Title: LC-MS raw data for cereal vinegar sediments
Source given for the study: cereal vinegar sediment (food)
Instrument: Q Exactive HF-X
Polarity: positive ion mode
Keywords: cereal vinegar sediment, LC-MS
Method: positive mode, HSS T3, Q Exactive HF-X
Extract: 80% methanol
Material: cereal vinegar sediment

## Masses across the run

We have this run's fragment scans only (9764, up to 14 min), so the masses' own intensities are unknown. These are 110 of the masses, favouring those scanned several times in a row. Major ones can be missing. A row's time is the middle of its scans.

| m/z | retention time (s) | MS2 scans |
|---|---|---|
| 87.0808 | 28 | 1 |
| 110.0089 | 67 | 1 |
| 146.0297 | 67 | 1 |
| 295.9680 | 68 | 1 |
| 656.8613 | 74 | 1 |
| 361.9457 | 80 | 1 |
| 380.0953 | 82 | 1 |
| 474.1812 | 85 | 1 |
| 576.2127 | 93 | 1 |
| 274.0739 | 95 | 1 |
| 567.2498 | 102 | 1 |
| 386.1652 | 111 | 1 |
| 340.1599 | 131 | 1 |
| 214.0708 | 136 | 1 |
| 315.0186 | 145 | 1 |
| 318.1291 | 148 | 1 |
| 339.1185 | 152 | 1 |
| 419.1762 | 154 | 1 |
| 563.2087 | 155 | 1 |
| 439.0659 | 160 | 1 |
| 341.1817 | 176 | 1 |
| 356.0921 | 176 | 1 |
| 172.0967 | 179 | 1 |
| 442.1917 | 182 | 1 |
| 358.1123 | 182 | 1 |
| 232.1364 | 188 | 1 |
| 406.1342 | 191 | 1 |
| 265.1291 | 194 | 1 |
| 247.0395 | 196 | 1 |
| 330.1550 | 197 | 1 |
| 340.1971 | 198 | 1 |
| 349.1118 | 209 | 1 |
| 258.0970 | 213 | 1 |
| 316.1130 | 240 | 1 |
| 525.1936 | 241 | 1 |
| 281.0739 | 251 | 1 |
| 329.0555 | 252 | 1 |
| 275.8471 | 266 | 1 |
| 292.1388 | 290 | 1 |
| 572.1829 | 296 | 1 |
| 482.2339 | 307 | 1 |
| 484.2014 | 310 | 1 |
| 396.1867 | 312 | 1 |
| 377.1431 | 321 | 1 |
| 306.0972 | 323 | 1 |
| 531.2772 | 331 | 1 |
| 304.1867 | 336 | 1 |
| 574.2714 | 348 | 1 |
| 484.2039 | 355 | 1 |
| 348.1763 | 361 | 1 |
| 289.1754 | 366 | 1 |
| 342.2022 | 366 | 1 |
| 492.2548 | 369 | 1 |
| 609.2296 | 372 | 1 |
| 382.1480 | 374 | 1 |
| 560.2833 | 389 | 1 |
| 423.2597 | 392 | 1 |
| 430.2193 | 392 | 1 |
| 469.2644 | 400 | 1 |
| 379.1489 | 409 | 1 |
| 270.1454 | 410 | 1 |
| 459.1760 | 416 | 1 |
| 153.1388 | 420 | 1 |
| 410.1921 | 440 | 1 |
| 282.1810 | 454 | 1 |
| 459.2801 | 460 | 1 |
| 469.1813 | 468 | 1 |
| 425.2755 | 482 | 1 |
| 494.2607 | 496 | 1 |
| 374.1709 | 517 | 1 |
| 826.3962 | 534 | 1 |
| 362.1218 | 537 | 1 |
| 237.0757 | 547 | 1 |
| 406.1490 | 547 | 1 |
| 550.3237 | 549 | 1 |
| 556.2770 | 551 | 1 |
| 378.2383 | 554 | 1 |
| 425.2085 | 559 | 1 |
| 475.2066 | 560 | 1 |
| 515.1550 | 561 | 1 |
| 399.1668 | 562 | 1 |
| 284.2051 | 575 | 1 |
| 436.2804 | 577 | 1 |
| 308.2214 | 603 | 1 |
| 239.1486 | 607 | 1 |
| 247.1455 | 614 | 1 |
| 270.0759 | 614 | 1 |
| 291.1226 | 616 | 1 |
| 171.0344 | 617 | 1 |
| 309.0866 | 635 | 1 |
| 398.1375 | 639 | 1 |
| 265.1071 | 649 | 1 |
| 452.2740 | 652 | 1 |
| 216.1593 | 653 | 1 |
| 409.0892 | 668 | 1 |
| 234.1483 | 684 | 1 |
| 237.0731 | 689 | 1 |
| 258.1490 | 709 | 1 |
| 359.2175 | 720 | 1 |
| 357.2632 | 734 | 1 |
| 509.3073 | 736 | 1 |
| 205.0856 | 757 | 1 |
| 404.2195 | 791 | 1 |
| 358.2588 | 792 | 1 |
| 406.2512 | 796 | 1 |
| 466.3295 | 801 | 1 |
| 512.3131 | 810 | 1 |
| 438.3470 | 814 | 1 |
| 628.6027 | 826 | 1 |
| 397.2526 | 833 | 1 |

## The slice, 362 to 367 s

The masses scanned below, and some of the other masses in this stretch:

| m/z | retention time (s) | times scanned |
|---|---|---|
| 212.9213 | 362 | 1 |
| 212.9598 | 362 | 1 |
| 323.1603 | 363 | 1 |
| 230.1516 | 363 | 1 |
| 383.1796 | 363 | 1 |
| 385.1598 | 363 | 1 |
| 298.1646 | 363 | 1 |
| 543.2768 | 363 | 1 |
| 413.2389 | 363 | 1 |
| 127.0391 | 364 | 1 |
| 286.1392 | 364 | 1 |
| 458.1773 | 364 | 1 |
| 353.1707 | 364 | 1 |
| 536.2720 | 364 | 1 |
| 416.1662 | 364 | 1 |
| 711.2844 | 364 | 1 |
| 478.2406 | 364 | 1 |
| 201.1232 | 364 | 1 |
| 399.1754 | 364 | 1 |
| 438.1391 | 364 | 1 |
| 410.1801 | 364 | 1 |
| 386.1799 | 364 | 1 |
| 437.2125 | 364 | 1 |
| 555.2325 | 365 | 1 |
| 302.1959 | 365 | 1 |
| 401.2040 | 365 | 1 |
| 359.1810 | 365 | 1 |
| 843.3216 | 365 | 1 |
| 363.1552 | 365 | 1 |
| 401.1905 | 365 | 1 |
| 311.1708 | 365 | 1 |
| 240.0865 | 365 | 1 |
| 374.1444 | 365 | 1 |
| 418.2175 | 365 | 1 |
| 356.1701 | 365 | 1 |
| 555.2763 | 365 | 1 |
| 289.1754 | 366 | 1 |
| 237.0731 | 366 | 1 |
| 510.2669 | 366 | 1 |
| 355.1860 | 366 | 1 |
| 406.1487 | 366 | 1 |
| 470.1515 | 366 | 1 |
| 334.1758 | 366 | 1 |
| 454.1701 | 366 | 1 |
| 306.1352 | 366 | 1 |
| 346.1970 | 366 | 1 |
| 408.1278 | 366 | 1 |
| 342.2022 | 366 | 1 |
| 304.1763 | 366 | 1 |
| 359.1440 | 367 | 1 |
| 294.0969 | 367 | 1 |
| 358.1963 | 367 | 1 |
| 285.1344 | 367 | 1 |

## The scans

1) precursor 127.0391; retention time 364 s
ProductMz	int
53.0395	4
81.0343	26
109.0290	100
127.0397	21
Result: The ion is C6H7O3+. (p = 1.00).
Annotated peaks:
127.0397 precursor
109.0290 C6H5O2+
81.0343 C5H5O+
53.0395 C4H5+

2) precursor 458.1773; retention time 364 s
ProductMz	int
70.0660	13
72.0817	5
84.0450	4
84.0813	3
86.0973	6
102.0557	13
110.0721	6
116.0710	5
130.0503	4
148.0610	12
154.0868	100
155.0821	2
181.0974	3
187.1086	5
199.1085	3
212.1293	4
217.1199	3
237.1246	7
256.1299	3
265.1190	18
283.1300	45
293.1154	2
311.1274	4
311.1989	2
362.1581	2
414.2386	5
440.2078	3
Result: Ion formula probably C19H28N3O10+. (p = 0.52).
Annotated peaks:
283.1300 C13H19N2O5+
265.1190 C13H17N2O4+
237.1246 C12H17N2O3+
187.1086 C8H15N2O3+
154.0868 C8H12NO2+
148.0610 C5H10NO4+
116.0710 C5H10NO2+
110.0721 C5H8N3+
102.0557 C4H8NO2+
86.0973 C5H12N+
84.0450 C4H6NO+
72.0817 C4H10N+
70.0660 C4H8N+

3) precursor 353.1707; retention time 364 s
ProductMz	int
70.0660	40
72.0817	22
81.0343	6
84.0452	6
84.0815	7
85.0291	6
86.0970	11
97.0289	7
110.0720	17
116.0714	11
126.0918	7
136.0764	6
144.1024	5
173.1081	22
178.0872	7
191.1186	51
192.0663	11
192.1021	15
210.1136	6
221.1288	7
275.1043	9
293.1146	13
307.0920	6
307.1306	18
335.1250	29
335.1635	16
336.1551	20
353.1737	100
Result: Ion formula probably C17H25N2O6+. (p = 0.78).
Annotated peaks:
353.1737 precursor
307.1306 C15H19N2O5+
293.1146 C14H17N2O5+
275.1043 C14H15N2O4+
221.1288 C12H17N2O2+
210.1136 C11H16NO3+
192.1021 C11H14NO2+
192.0663 C10H10NO3+
191.1186 C11H15N2O+
178.0872 C10H12NO2+
173.1081 C11H13N2+
144.1024 C7H14NO2+
136.0764 C8H10NO+
126.0918 C7H12NO+
116.0714 C5H10NO2+
97.0289 C5H5O2+
86.0970 C5H12N+
85.0291 C4H5O2+
84.0815 C5H10N+
84.0452 C4H6NO+
81.0343 C5H5O+
72.0817 C4H10N+
70.0660 C4H8N+

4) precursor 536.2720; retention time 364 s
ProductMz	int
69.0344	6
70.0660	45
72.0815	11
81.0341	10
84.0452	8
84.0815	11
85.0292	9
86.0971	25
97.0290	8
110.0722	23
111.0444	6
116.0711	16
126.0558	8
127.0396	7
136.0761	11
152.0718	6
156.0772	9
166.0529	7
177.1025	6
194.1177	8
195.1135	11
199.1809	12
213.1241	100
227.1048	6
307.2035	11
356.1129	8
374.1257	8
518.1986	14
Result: Low-mass fragments fit 156.0772 C6H10N3O2+, 152.0718 C8H10NO2+, 136.0761 C8H10NO+, 127.0396 C6H7O3+, 126.0558 C6H8NO2+, 116.0711 C5H10NO2+, 111.0444 C6H7O2+, 110.0722 C5H8N3+, 97.0290 C5H5O2+, 86.0971 C5H12N+, 85.0292 C4H5O2+, 84.0815 C5H10N+, 84.0452 C4H6NO+, 81.0341 C5H5O+, 72.0815 C4H10N+, 70.0660 C4H8N+, 69.0344 C4H5O+. Commonly read as 110.0722 (histidine immonium), 86.0971 (leucine or isoleucine immonium), 70.0660 (proline immonium), though other structures fit. No formula scored well. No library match.

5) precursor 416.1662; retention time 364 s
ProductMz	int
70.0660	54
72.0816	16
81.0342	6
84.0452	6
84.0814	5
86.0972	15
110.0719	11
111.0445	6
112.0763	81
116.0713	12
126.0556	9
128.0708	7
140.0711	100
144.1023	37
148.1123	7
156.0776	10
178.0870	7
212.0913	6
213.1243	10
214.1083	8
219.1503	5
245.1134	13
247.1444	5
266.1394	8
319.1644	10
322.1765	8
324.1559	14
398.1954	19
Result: Ion formula probably C17H26N3O9+. (p = 0.56).
Annotated peaks:
324.1559 C15H22N3O5+
266.1394 C14H20NO4+
247.1444 C14H19N2O2+
245.1134 C10H17N2O5+
219.1503 C13H19N2O+
214.1083 C10H16NO4+
213.1243 C10H17N2O3+
178.0870 C10H12NO2+
156.0776 C6H10N3O2+
148.1123 C10H14N+
144.1023 C7H14NO2+
140.0711 C7H10NO2+
128.0708 C6H10NO2+
126.0556 C6H8NO2+
116.0713 C5H10NO2+
112.0763 C6H10NO+
111.0445 C6H7O2+
110.0719 C5H8N3+
86.0972 C5H12N+
84.0814 C5H10N+
84.0452 C4H6NO+
81.0342 C5H5O+
72.0816 C4H10N+
70.0660 C4H8N+

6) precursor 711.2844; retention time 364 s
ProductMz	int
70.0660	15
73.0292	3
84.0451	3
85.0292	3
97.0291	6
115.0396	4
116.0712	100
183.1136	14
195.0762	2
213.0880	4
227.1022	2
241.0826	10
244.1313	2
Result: Low-mass fragments fit 116.0712 C5H10NO2+, 97.0291 C5H5O2+, 70.0660 C4H8N+. No formula scored well. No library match.

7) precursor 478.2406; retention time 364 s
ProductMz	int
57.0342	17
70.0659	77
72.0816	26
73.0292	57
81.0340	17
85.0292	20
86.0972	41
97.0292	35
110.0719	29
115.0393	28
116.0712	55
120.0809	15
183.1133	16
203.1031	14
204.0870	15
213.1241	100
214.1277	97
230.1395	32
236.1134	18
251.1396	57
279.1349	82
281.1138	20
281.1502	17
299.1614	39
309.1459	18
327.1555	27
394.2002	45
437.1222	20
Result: Low-mass fragments fit 120.0809 C8H10N+, 116.0712 C5H10NO2+, 115.0393 C5H7O3+, 110.0719 C5H8N3+, 97.0292 C5H5O2+, 86.0972 C5H12N+, 85.0292 C4H5O2+, 81.0340 C5H5O+, 73.0292 C3H5O2+, 72.0816 C4H10N+, 70.0659 C4H8N+, 57.0342 C3H5O+. Commonly read as 120.0809 (phenylalanine immonium), 110.0719 (histidine immonium), 86.0972 (leucine or isoleucine immonium), though other structures fit. No formula scored well. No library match.

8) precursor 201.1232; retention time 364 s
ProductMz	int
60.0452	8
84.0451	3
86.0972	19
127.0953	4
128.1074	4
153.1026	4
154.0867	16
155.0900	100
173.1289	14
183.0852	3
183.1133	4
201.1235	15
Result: The ion is C9H17N2O3+. Some main peaks are unassigned, so the spectrum may be mixed.

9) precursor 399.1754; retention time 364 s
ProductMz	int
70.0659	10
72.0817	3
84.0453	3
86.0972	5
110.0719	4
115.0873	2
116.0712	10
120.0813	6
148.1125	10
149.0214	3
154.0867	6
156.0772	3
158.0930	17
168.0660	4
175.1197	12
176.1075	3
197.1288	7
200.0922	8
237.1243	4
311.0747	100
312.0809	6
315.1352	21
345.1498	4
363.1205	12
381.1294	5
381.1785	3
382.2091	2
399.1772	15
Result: Low-mass fragments fit 158.0930 C6H12N3O2+, 154.0867 C8H12NO2+, 148.1125 C10H14N+, 120.0813 C8H10N+, 116.0712 C5H10NO2+, 70.0659 C4H8N+. No formula scored well. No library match.

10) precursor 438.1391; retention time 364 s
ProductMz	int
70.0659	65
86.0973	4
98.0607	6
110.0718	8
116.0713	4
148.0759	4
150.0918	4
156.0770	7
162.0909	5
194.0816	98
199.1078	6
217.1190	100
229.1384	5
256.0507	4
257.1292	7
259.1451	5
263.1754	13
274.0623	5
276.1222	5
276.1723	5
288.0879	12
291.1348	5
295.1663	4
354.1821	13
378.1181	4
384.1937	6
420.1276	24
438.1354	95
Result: Low-mass fragments fit 156.0770 C6H10N3O2+, 110.0718 C5H8N3+, 98.0607 C5H8NO+, 70.0659 C4H8N+. Commonly read as 70.0659 (proline immonium), though other structures fit. No formula scored well. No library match.

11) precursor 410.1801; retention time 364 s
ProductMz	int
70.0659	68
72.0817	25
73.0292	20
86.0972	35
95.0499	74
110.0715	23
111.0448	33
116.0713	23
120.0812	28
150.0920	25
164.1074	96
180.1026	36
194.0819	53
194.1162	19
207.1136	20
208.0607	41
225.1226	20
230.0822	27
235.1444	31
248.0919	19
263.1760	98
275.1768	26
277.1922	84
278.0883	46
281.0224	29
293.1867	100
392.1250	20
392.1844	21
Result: Low-mass fragments fit 164.1074 C10H14NO+, 150.0920 C9H12NO+, 120.0812 C8H10N+, 116.0713 C5H10NO2+, 111.0448 C6H7O2+, 110.0715 C5H8N3+, 95.0499 C6H7O+, 86.0972 C5H12N+, 73.0292 C3H5O2+, 70.0659 C4H8N+. Commonly read as 120.0812 (phenylalanine immonium), 110.0715 (histidine immonium), 86.0972 (leucine or isoleucine immonium), though other structures fit. No formula scored well. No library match.

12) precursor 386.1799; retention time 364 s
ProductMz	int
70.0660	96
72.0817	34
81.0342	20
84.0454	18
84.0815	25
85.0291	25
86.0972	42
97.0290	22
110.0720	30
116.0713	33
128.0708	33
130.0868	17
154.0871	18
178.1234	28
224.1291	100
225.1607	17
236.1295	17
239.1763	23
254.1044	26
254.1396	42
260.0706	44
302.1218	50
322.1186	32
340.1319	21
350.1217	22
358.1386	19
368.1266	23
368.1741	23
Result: Mass differences fit C5H8O4 to 254.1396, C6H10O5 to 224.1291. Low-mass fragments fit 154.0871 C8H12NO2+, 130.0868 C6H12NO2+, 128.0708 C6H10NO2+, 116.0713 C5H10NO2+, 110.0720 C5H8N3+, 97.0290 C5H5O2+, 86.0972 C5H12N+, 85.0291 C4H5O2+, 84.0815 C5H10N+, 81.0342 C5H5O+, 72.0817 C4H10N+, 70.0660 C4H8N+. Commonly read as 110.0720 (histidine immonium), 86.0972 (leucine or isoleucine immonium), 84.0815 (lysine or pipecolate immonium), though other structures fit. No formula scored well. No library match.

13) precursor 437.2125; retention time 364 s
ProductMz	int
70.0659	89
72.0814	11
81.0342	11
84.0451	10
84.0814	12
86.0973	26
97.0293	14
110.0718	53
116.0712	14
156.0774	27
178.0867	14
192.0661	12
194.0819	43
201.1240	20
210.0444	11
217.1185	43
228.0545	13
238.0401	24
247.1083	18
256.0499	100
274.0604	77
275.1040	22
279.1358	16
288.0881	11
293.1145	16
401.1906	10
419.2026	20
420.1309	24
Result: Low-mass fragments fit 156.0774 C6H10N3O2+, 116.0712 C5H10NO2+, 110.0718 C5H8N3+, 97.0293 C5H5O2+, 86.0973 C5H12N+, 84.0814 C5H10N+, 84.0451 C4H6NO+, 81.0342 C5H5O+, 72.0814 C4H10N+, 70.0659 C4H8N+. Commonly read as 110.0718 (histidine immonium), 86.0973 (leucine or isoleucine immonium), 70.0659 (proline immonium), though other structures fit. No formula scored well. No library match.

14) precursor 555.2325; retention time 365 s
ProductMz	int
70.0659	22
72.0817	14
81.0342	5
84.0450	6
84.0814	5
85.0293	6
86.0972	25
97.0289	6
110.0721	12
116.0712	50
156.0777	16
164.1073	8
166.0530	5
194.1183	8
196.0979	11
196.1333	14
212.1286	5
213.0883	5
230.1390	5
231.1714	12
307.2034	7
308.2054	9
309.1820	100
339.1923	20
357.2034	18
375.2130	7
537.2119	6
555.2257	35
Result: Low-mass fragments fit 164.1073 C10H14NO+, 156.0777 C6H10N3O2+, 116.0712 C5H10NO2+, 110.0721 C5H8N3+, 97.0289 C5H5O2+, 86.0972 C5H12N+, 85.0293 C4H5O2+, 84.0814 C5H10N+, 84.0450 C4H6NO+, 72.0817 C4H10N+, 70.0659 C4H8N+. Commonly read as 86.0972 (leucine or isoleucine immonium), 70.0659 (proline immonium), though other structures fit. No formula scored well. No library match.

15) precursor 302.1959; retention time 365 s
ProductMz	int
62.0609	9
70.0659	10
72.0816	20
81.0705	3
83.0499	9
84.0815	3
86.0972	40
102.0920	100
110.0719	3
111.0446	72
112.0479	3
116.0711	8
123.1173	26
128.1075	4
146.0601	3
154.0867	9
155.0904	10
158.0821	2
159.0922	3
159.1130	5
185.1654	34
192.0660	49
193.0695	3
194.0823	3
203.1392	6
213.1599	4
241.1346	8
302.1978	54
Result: Ion formula probably C15H28NO5+. (p = 0.81).
Chance of each structure for C15H27NO5 [M+H]+:
0.19 CC1(C)CC(OC(=O)CCC(=O)O)CC(C)(C)N1CCO
0.13 CCON1C(C)(C)CC(OC(=O)CCC(=O)O)CC1(C)C
0.06 CC(CC=O)CN(C(=O)OC(C)(C)C)C(=O)OC(C)(C)C
0.62 other
Annotated peaks:
302.1978 precursor
154.0867 C8H12NO2+
123.1173 C9H15+
116.0711 C5H10NO2+
111.0446 C6H7O2+
102.0920 C5H12NO+
86.0972 C5H12N+
83.0499 C5H7O+
72.0816 C4H10N+
70.0659 C4H8N+
62.0609 C2H8NO+

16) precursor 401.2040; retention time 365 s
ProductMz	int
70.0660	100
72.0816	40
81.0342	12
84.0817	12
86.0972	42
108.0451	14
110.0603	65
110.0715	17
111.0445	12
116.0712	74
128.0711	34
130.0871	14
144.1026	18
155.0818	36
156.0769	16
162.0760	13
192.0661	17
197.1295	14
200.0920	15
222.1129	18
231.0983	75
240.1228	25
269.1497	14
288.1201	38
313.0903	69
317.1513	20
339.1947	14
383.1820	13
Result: Low-mass fragments fit 156.0769 C6H10N3O2+, 155.0818 C7H11N2O2+, 144.1026 C7H14NO2+, 130.0871 C6H12NO2+, 128.0711 C6H10NO2+, 116.0712 C5H10NO2+, 111.0445 C6H7O2+, 110.0715 C5H8N3+, 110.0603 C6H8NO+, 108.0451 C6H6NO+, 86.0972 C5H12N+, 84.0817 C5H10N+, 81.0342 C5H5O+, 72.0816 C4H10N+, 70.0660 C4H8N+. Commonly read as 110.0715 (histidine immonium), 86.0972 (leucine or isoleucine immonium), 70.0660 (proline immonium), though other structures fit. Candidate ion formulas, none certain: C17H29N4O7+, score 0.18. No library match.

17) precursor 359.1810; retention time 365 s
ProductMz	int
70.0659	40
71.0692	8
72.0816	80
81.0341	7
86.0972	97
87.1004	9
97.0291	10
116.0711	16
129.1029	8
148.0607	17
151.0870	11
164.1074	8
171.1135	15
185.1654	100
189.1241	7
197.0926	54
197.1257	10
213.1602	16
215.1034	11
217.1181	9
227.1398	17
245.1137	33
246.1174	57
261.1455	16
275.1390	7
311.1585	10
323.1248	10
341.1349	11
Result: Ion formula probably C16H27N2O7+. This ion alone may not settle the call. (p = 0.79).
Annotated peaks:
261.1455 C11H21N2O5+
245.1137 C10H17N2O5+
227.1398 C11H19N2O3+
215.1034 C9H15N2O4+
213.1602 C11H21N2O2+
197.0926 C9H13N2O3+
189.1241 C8H17N2O3+
185.1654 C10H21N2O+
171.1135 C8H15N2O2+
164.1074 C10H14NO+
151.0870 C8H11N2O+
148.0607 C5H10NO4+
129.1029 C6H13N2O+
116.0711 C5H10NO2+
97.0291 C5H5O2+
86.0972 C5H12N+
81.0341 C5H5O+
72.0816 C4H10N+
70.0659 C4H8N+

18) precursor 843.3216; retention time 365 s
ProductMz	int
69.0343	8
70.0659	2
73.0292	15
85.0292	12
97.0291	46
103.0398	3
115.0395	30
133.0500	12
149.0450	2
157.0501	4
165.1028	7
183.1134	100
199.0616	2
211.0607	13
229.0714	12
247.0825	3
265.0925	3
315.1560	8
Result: Low-mass fragments fit 165.1028 C9H13N2O+, 133.0500 C5H9O4+, 115.0395 C5H7O3+, 97.0291 C5H5O2+, 85.0292 C4H5O2+, 73.0292 C3H5O2+, 69.0343 C4H5O+. No formula scored well. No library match.

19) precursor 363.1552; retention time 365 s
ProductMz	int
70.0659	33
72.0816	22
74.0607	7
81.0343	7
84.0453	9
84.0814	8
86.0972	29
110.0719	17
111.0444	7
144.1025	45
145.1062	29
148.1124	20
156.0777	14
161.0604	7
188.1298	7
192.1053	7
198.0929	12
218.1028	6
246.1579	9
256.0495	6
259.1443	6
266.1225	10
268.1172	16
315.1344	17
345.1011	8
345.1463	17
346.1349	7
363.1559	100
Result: Ion formula probably C18H23N2O6+. (p = 0.53).
Annotated peaks:
363.1559 precursor
345.1463 C18H21N2O5+
315.1344 C17H19N2O4+
218.1028 C9H16NO5+
198.0929 C13H12NO+
188.1298 C9H18NO3+
161.0604 C10H9O2+
148.1124 C10H14N+
144.1025 C7H14NO2+
111.0444 C6H7O2+
86.0972 C5H12N+
84.0814 C5H10N+
84.0453 C4H6NO+
81.0343 C5H5O+
74.0607 C3H8NO+
72.0816 C4H10N+
70.0659 C4H8N+

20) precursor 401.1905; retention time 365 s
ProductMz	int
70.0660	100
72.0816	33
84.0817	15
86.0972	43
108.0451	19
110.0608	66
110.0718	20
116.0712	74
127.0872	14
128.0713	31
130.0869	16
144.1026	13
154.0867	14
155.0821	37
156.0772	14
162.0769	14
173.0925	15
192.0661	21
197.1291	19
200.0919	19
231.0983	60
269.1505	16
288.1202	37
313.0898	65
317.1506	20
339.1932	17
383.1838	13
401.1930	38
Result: Ion formula probably C18H29N2O8+. This ion alone may not settle the call. (p = 0.53).
Annotated peaks:
401.1930 precursor
383.1838 C18H27N2O7+
339.1932 C17H27N2O5+
317.1506 C17H21N2O4+
269.1505 C13H21N2O4+
231.0983 C9H15N2O5+
200.0919 C9H14NO4+
197.1291 C10H17N2O2+
192.0661 C10H10NO3+
173.0925 C7H13N2O3+
162.0769 C6H12NO4+
155.0821 C7H11N2O2+
154.0867 C8H12NO2+
144.1026 C7H14NO2+
130.0869 C6H12NO2+
128.0713 C6H10NO2+
127.0872 C6H11N2O+
116.0712 C5H10NO2+
110.0608 C6H8NO+
108.0451 C6H6NO+
86.0972 C5H12N+
84.0817 C5H10N+
72.0816 C4H10N+
70.0660 C4H8N+

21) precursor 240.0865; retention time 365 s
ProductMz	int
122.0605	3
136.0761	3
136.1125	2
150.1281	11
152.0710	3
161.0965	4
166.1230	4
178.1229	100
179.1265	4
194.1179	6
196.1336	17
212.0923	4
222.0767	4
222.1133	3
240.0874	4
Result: Ion formula probably C11H14NO5+. This ion alone may not settle the call. Some main peaks are unassigned, so the spectrum may be mixed.

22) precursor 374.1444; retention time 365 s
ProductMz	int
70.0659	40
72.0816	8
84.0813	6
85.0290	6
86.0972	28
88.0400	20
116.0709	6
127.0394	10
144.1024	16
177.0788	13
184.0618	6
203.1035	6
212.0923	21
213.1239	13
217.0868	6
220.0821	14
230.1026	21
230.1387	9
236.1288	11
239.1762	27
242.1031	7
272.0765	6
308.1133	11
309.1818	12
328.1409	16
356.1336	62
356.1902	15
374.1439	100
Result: Mass differences fit CH2O2 to 328.1409, C5H8O4 to 242.1031, C6H10O5 to 212.0923. Low-mass fragments fit 144.1024 C7H14NO2+, 127.0394 C6H7O3+, 116.0709 C5H10NO2+, 88.0400 C3H6NO2+, 86.0972 C5H12N+, 85.0290 C4H5O2+, 84.0813 C5H10N+, 72.0816 C4H10N+, 70.0659 C4H8N+. Commonly read as 86.0972 (leucine or isoleucine immonium), 70.0659 (proline immonium), though other structures fit. No formula scored well. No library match.

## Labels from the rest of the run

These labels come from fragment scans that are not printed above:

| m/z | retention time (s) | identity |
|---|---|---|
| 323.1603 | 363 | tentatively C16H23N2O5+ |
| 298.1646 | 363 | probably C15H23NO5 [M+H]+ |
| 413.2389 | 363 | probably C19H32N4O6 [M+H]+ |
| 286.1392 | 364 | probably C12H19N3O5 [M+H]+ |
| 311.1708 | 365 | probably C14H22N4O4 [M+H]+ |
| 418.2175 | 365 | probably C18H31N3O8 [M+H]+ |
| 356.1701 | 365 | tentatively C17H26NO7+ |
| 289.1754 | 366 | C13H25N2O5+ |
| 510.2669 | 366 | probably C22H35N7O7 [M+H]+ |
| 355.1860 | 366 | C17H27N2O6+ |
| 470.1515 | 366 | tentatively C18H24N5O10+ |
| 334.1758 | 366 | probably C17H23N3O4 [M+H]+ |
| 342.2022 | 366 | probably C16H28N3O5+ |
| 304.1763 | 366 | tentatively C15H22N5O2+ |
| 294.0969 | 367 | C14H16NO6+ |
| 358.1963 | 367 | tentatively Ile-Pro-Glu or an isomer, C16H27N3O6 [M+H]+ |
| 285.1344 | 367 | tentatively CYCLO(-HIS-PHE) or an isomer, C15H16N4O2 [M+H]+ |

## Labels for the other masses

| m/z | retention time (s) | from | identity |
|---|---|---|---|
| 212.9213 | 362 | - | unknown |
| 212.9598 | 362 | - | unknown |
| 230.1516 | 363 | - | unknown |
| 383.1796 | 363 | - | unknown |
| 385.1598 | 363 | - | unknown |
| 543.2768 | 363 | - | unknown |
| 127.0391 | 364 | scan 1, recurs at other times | C6H7O3+ (perhaps background, or a peak's tail) |
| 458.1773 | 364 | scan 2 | tentatively C19H28N3O10+ |
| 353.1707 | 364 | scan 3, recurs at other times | tentatively C17H25N2O6+ (perhaps background, or a peak's tail) |
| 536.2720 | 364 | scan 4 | unknown |
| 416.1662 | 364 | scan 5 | tentatively C17H26N3O9+ |
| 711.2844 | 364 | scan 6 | unknown |
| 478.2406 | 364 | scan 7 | unknown |
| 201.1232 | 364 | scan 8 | probably C9H17N2O3+ (the spectrum may be mixed) |
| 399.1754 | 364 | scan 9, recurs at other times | unknown (perhaps background, or a peak's tail) |
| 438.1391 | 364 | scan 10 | unknown |
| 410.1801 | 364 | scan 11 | unknown |
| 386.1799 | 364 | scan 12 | unknown |
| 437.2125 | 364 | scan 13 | unknown |
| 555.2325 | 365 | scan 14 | unknown |
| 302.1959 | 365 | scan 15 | tentatively C15H28NO5+ |
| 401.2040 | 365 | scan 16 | unknown |
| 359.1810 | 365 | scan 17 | tentatively C16H27N2O7+ |
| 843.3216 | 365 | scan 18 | unknown |
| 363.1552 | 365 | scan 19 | tentatively C18H23N2O6+ |
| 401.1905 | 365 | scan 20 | tentatively C18H29N2O8+ |
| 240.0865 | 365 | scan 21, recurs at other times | tentatively C11H14NO5+ (the spectrum may be mixed) (perhaps background, or a peak's tail) |
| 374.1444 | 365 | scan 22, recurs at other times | unknown (perhaps background, or a peak's tail) |
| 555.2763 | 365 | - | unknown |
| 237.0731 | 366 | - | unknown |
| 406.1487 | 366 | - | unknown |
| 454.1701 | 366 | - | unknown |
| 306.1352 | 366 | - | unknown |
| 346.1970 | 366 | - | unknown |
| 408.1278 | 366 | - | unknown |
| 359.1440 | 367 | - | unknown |